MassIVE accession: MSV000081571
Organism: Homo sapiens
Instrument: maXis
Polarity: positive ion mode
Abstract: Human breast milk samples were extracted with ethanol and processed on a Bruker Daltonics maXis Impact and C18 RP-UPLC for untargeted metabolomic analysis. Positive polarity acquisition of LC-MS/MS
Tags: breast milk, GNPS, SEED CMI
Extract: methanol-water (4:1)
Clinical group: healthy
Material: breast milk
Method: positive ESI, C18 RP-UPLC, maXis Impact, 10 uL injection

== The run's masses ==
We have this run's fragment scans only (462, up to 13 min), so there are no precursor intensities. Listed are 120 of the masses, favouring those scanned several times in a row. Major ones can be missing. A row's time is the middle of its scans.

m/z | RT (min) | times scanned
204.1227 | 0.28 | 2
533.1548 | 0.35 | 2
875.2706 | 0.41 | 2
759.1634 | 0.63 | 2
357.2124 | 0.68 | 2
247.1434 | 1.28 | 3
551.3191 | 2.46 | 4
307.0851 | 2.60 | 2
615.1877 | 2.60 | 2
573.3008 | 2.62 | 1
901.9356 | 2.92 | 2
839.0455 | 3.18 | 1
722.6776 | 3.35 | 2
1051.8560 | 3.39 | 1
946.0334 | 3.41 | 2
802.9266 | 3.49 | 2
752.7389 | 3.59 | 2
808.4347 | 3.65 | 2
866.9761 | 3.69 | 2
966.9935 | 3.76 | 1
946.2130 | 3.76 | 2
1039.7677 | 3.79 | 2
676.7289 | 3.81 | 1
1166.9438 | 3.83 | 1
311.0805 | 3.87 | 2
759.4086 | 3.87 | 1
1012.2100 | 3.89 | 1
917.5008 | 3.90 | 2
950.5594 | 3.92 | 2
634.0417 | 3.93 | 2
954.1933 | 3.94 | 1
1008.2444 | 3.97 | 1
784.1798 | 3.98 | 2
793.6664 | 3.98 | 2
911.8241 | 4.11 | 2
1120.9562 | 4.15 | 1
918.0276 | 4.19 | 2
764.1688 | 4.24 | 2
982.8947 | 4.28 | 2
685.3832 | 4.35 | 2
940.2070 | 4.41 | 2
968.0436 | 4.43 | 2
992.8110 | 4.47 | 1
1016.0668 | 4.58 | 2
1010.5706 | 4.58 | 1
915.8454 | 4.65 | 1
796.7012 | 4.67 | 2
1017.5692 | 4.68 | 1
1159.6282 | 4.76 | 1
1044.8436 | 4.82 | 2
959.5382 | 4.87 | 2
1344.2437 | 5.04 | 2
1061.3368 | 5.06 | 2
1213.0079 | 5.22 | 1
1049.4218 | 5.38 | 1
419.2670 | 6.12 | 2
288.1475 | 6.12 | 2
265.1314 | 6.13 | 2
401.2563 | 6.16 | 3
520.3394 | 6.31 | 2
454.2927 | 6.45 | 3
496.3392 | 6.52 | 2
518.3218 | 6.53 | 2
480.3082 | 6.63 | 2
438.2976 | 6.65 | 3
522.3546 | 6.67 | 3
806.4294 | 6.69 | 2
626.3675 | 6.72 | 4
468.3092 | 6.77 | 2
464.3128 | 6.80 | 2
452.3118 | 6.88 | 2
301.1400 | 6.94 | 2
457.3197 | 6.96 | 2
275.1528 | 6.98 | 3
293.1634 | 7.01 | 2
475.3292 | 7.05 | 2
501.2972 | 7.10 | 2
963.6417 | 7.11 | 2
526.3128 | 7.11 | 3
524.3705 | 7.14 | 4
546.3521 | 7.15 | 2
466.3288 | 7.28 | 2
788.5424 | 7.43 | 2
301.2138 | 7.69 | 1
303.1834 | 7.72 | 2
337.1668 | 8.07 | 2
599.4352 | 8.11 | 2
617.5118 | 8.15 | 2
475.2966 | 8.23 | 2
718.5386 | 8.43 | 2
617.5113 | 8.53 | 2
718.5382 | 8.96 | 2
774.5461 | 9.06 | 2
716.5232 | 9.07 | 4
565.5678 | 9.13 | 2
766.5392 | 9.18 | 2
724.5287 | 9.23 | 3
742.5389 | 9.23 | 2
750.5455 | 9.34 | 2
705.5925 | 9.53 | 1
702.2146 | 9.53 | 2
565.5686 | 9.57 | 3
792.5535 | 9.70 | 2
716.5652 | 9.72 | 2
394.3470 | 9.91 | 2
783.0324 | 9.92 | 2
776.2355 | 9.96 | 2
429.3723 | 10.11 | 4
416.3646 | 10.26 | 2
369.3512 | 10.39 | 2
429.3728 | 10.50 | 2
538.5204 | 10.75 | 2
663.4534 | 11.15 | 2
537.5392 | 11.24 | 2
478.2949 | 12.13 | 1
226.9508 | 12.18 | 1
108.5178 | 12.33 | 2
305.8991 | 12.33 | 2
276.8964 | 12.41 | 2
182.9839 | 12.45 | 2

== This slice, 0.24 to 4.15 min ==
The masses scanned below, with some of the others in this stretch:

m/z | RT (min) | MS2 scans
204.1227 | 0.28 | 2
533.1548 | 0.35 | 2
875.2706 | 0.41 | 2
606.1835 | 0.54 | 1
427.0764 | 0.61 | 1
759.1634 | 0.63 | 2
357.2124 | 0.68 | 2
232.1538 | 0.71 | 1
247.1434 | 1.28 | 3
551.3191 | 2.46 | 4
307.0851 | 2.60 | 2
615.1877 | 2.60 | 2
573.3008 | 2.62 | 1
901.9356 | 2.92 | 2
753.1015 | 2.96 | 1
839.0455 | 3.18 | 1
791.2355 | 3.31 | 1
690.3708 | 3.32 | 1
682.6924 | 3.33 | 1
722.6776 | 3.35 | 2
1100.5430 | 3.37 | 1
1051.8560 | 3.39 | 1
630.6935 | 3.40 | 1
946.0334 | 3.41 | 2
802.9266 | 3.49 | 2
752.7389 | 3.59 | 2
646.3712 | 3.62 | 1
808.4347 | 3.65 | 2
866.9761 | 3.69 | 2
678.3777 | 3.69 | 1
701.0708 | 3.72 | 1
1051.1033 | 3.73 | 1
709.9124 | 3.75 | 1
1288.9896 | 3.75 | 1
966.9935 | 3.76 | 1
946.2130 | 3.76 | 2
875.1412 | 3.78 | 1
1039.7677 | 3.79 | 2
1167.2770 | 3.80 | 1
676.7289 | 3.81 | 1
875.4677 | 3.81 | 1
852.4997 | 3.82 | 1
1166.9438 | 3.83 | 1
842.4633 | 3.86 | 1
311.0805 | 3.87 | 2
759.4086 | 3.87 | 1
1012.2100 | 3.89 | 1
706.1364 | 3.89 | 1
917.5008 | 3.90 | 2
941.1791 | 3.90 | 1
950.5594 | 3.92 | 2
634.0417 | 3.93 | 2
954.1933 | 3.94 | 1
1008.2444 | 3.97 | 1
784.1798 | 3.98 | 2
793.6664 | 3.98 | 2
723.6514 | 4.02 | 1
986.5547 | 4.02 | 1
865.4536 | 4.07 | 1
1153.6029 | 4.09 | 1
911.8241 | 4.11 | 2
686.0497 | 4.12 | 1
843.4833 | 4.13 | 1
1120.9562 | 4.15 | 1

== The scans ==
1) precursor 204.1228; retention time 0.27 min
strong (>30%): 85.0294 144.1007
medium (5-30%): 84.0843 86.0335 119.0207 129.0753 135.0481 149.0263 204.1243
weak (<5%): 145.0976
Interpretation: Losses from the precursor: C2H4O2 to 144.1007. The ion is C9H18NO4+. This scan alone may not settle the call.

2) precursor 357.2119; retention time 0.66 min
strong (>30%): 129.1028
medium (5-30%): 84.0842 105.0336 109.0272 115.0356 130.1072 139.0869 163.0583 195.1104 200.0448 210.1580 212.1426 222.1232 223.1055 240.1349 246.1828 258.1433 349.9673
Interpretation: C16H29N4O5+; most likely C16H28N4O5 as [M+H]+. No structure assigned. This scan alone may not settle the call.

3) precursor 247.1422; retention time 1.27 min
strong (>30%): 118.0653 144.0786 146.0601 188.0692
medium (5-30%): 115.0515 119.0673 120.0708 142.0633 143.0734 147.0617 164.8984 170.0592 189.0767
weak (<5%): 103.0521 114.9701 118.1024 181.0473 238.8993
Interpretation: Losses from the precursor: C3H9N to 188.0692. Formula: undetermined. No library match.

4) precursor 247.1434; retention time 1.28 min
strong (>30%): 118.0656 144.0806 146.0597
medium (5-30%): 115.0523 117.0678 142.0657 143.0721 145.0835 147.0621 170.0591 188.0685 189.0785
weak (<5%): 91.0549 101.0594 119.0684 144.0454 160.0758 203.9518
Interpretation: Assigned product ions: 170.0591 C11H8NO+, 146.0597 C9H8NO+, 144.0806 C10H10N+, 118.0656 C8H8N+. The ion is C14H19N2O2+. Likely class: Carboxylic acids and derivatives.

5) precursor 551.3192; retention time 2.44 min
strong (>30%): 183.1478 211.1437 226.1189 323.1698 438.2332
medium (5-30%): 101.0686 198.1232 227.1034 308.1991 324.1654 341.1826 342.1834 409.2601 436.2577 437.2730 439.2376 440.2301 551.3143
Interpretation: Assigned ions: 438.2332 C20H32N5O6+, 323.1698 C15H23N4O4+. C26H43N6O7+; most likely C26H42N6O7 as [M+H]+. No structure assigned. Likely class: Polypeptides.
Ranked candidates for C26H42N6O7 [M+H]+:
CCC(C)C(N)C(=O)N1CCCC1C(=O)N1CCCC1C(=O)NC(CCC(N)=O)C(=O)N1CCCC1C(=O)O (in silico): 0.08
CC(C)CC(N)C(=O)N1CCCC1C(=O)N1CCCC1C(=O)NC(CCC(N)=O)C(=O)N1CCCC1C(=O)O (in silico): 0.04
other: 0.88

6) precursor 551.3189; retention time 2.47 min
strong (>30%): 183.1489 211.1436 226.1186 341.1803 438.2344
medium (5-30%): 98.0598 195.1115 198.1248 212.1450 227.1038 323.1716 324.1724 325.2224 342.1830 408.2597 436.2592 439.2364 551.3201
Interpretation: C26H43N6O7+; most likely C26H42N6O7 as [M+H]+. No structure assigned. Likely class: Polypeptides.
Ranked candidates for C26H42N6O7 [M+H]+:
CCC(C)C(N)C(=O)N1CCCC1C(=O)N1CCCC1C(=O)NC(CCC(N)=O)C(=O)N1CCCC1C(=O)O (in silico): 0.08
CC(C)CC(N)C(=O)N1CCCC1C(=O)N1CCCC1C(=O)NC(CCC(N)=O)C(=O)N1CCCC1C(=O)O (in silico): 0.04
other: 0.88

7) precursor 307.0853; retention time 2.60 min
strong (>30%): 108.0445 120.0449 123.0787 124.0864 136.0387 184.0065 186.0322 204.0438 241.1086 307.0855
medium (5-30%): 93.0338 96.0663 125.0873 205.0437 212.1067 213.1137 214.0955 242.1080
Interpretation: Assigned product ions: 241.1086 C13H13N4O+, 204.0438 C6H10N3O3S+, 184.0065 C7H6NO3S+, 124.0864 C6H10N3+, 120.0449 C7H6NO+, 108.0445 C6H6NO+. [M+H]+ of C13H14N4O3S, probably Cc1cc(C)nc(NS(=O)(=O)c2ccc(NC=O)cc2)n1. Likely class: Benzene and substituted derivatives.
Ranked candidates for C13H14N4O3S [M+H]+:
Cc1cc(C)nc(NS(=O)(=O)c2ccc(NC=O)cc2)n1: 0.70
other: 0.30

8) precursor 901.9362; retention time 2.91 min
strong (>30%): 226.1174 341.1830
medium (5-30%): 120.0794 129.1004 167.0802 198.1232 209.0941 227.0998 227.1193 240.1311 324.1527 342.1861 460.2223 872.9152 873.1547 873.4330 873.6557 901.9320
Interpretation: Formula: undetermined. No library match.

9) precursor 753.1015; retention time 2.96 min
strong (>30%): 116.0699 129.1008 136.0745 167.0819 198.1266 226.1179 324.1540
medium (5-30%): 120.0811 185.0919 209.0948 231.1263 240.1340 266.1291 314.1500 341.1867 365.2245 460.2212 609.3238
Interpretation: By mass alone: 120.0811 C8H10N+, 116.0699 C5H10NO2+. Possible markers: 120.0811 (phenylalanine immonium). Formula: undetermined. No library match.

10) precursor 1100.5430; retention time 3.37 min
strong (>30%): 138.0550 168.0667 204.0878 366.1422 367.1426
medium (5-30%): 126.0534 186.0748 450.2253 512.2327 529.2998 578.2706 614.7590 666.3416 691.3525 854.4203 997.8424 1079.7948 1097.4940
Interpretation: By mass alone: 138.0550 C7H8NO2+. Formula: undetermined. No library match.

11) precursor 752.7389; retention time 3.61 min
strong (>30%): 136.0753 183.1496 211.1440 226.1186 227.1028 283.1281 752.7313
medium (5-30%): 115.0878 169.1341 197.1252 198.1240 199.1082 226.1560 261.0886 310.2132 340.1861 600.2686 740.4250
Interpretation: By mass alone: 136.0753 C8H10NO+. Possible markers: 136.0753 (tyrosine immonium). Formula: undetermined. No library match.

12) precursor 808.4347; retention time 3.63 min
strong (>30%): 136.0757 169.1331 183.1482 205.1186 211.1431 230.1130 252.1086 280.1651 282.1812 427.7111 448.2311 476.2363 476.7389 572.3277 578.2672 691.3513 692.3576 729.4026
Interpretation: By mass alone: 169.1331 C9H17N2O+, 136.0757 C8H10NO+. Possible markers: 136.0757 (tyrosine immonium). Formula: undetermined. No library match.

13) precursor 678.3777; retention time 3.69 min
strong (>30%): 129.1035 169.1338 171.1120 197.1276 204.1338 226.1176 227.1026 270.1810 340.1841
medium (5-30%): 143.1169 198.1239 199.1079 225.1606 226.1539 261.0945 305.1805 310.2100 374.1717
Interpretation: By mass alone: 169.1338 C9H17N2O+. Formula: undetermined. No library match.

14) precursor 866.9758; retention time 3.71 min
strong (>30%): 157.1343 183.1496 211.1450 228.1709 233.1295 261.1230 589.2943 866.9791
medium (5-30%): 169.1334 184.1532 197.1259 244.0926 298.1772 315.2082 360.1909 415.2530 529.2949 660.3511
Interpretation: By mass alone: 169.1334 C9H17N2O+. Formula: undetermined. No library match.

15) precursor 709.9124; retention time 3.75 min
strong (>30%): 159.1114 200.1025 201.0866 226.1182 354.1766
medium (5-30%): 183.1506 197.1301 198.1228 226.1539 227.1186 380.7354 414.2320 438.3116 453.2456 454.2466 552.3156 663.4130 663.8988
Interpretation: Formula: undetermined. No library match.

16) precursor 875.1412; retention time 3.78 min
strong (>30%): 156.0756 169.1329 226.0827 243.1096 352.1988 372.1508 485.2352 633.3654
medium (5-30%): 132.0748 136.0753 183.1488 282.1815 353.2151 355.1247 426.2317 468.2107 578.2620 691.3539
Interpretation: By mass alone: 169.1329 C9H17N2O+, 136.0753 C8H10NO+. Possible markers: 136.0753 (tyrosine immonium). Formula: undetermined. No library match.

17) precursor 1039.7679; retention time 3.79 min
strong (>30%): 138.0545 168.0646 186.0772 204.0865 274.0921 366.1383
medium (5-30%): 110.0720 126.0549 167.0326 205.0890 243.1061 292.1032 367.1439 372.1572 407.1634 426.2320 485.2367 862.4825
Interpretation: By mass alone: 138.0545 C7H8NO2+, 126.0549 C6H8NO2+. Formula: undetermined. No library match.

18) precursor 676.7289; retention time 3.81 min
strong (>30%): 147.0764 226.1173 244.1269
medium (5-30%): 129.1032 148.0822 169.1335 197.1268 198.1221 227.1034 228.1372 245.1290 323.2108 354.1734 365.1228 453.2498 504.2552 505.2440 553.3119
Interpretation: By mass alone: 169.1335 C9H17N2O+, 147.0764 C5H11N2O3+. Formula: undetermined. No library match.

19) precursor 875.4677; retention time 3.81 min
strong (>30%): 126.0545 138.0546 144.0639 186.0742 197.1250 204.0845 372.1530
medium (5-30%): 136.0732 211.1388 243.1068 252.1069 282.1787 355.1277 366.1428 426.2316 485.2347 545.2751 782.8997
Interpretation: By mass alone: 138.0546 C7H8NO2+, 126.0545 C6H8NO2+. Formula: undetermined. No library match.

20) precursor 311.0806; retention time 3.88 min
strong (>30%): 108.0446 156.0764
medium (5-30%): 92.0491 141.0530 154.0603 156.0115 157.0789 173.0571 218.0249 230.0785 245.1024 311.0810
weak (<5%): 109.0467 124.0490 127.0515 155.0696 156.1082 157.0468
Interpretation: [M+H]+ of C12H14N4O4S, probably Sulfadimethoxine, COc1cc(NS(=O)(=O)c2ccc(N)cc2)nc(OC)n1. Likely class: Benzene and substituted derivatives.
Ranked candidates for C12H14N4O4S [M+H]+:
Sulfadimethoxine, COc1cc(NS(=O)(=O)c2ccc(N)cc2)nc(OC)n1: 0.78
sulphamoprine, COc1cc(OC)nc(NS(=O)(=O)c2ccc(N)cc2)n1: 0.09
Sulfadoxine, COc1ncnc(NS(=O)(=O)c2ccc(N)cc2)c1OC: 0.05
other: 0.08

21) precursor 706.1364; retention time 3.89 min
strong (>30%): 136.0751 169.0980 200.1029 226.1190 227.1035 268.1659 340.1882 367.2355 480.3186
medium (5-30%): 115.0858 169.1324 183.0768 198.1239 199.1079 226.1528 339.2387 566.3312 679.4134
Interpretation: By mass alone: 136.0751 C8H10NO+, 115.0858 C5H11N2O+. Possible markers: 136.0751 (tyrosine immonium). Formula: undetermined. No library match.

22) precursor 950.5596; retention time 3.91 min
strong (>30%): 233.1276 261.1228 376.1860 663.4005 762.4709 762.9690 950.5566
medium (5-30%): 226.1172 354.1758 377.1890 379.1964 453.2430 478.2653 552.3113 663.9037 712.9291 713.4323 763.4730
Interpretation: Formula: undetermined. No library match.

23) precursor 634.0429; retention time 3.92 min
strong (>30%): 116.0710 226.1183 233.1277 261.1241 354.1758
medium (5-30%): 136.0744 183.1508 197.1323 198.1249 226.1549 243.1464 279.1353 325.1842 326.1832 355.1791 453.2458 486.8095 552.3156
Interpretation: Formula: undetermined. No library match.

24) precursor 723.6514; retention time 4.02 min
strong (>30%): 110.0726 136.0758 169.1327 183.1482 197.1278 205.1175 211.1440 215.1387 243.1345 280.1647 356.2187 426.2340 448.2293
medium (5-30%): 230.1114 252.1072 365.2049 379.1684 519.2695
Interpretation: By mass alone: 136.0758 C8H10NO+. Possible markers: 136.0758 (tyrosine immonium). Formula: undetermined. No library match.

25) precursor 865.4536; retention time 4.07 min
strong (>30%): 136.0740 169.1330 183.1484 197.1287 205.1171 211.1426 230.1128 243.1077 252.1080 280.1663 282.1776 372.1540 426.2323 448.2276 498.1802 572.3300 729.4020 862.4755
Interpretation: By mass alone: 169.1330 C9H17N2O+. Formula: undetermined. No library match.

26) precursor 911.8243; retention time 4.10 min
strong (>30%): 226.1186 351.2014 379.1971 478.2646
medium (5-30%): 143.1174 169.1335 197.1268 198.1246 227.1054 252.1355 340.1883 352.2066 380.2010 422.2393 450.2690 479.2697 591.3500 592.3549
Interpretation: By mass alone: 169.1335 C9H17N2O+, 143.1174 C7H15N2O+. Formula: undetermined. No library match.

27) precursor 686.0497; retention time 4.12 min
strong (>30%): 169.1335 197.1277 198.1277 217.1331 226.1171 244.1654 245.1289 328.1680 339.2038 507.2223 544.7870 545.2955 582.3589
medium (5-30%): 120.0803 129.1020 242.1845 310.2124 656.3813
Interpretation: By mass alone: 169.1335 C9H17N2O+, 129.1020 C6H13N2O+, 120.0803 C8H10N+. Possible markers: 120.0803 (phenylalanine immonium). Formula: undetermined. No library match.

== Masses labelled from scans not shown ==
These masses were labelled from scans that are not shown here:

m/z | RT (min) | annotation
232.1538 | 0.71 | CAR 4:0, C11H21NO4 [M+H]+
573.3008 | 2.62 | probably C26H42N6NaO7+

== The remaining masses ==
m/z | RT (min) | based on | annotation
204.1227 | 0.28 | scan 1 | probably C9H18NO4+
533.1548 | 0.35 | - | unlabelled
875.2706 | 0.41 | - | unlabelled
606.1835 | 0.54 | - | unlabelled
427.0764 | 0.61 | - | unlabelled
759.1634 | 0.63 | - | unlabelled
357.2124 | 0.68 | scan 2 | probably C16H28N4O5 [M+H]+
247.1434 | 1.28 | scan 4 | C14H19N2O2+
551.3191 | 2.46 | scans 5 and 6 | probably C26H42N6O7 [M+H]+
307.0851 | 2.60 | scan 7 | likely Cc1cc(C)nc(NS(=O)(=O)c2ccc(NC=O)cc2)n1, C13H14N4O3S [M+H]+
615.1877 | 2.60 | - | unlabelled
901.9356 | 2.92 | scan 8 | unlabelled
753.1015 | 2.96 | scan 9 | unlabelled
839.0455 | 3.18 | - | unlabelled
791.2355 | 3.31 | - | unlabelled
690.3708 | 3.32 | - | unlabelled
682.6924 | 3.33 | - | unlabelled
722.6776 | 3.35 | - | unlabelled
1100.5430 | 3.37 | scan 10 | unlabelled
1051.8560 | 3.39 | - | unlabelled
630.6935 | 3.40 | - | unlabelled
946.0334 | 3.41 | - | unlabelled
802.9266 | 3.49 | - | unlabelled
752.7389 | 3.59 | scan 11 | unlabelled
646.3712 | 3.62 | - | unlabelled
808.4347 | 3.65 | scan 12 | unlabelled
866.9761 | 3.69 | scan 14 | unlabelled
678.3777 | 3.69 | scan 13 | unlabelled
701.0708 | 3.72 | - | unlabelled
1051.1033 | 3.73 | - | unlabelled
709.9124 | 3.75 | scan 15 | unlabelled
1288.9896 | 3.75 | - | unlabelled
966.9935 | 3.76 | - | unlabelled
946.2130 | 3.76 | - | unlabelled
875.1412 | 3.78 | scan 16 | unlabelled
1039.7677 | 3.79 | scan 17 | unlabelled
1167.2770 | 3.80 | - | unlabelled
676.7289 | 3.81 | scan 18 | unlabelled
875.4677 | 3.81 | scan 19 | unlabelled
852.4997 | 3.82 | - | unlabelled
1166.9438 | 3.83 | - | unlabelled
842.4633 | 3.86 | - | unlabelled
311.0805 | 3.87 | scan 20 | likely Sulfadimethoxine, C12H14N4O4S [M+H]+, often an added standard
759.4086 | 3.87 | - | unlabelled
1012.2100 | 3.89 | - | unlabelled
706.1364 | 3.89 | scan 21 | unlabelled
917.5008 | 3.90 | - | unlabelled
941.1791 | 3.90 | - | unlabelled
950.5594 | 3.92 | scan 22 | unlabelled
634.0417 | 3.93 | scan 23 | unlabelled
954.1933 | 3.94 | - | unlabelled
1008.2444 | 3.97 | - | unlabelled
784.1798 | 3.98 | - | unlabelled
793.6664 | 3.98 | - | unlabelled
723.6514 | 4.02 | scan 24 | unlabelled
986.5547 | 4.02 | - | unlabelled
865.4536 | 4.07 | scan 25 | unlabelled
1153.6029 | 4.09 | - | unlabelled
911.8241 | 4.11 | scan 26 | unlabelled
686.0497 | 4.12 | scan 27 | unlabelled
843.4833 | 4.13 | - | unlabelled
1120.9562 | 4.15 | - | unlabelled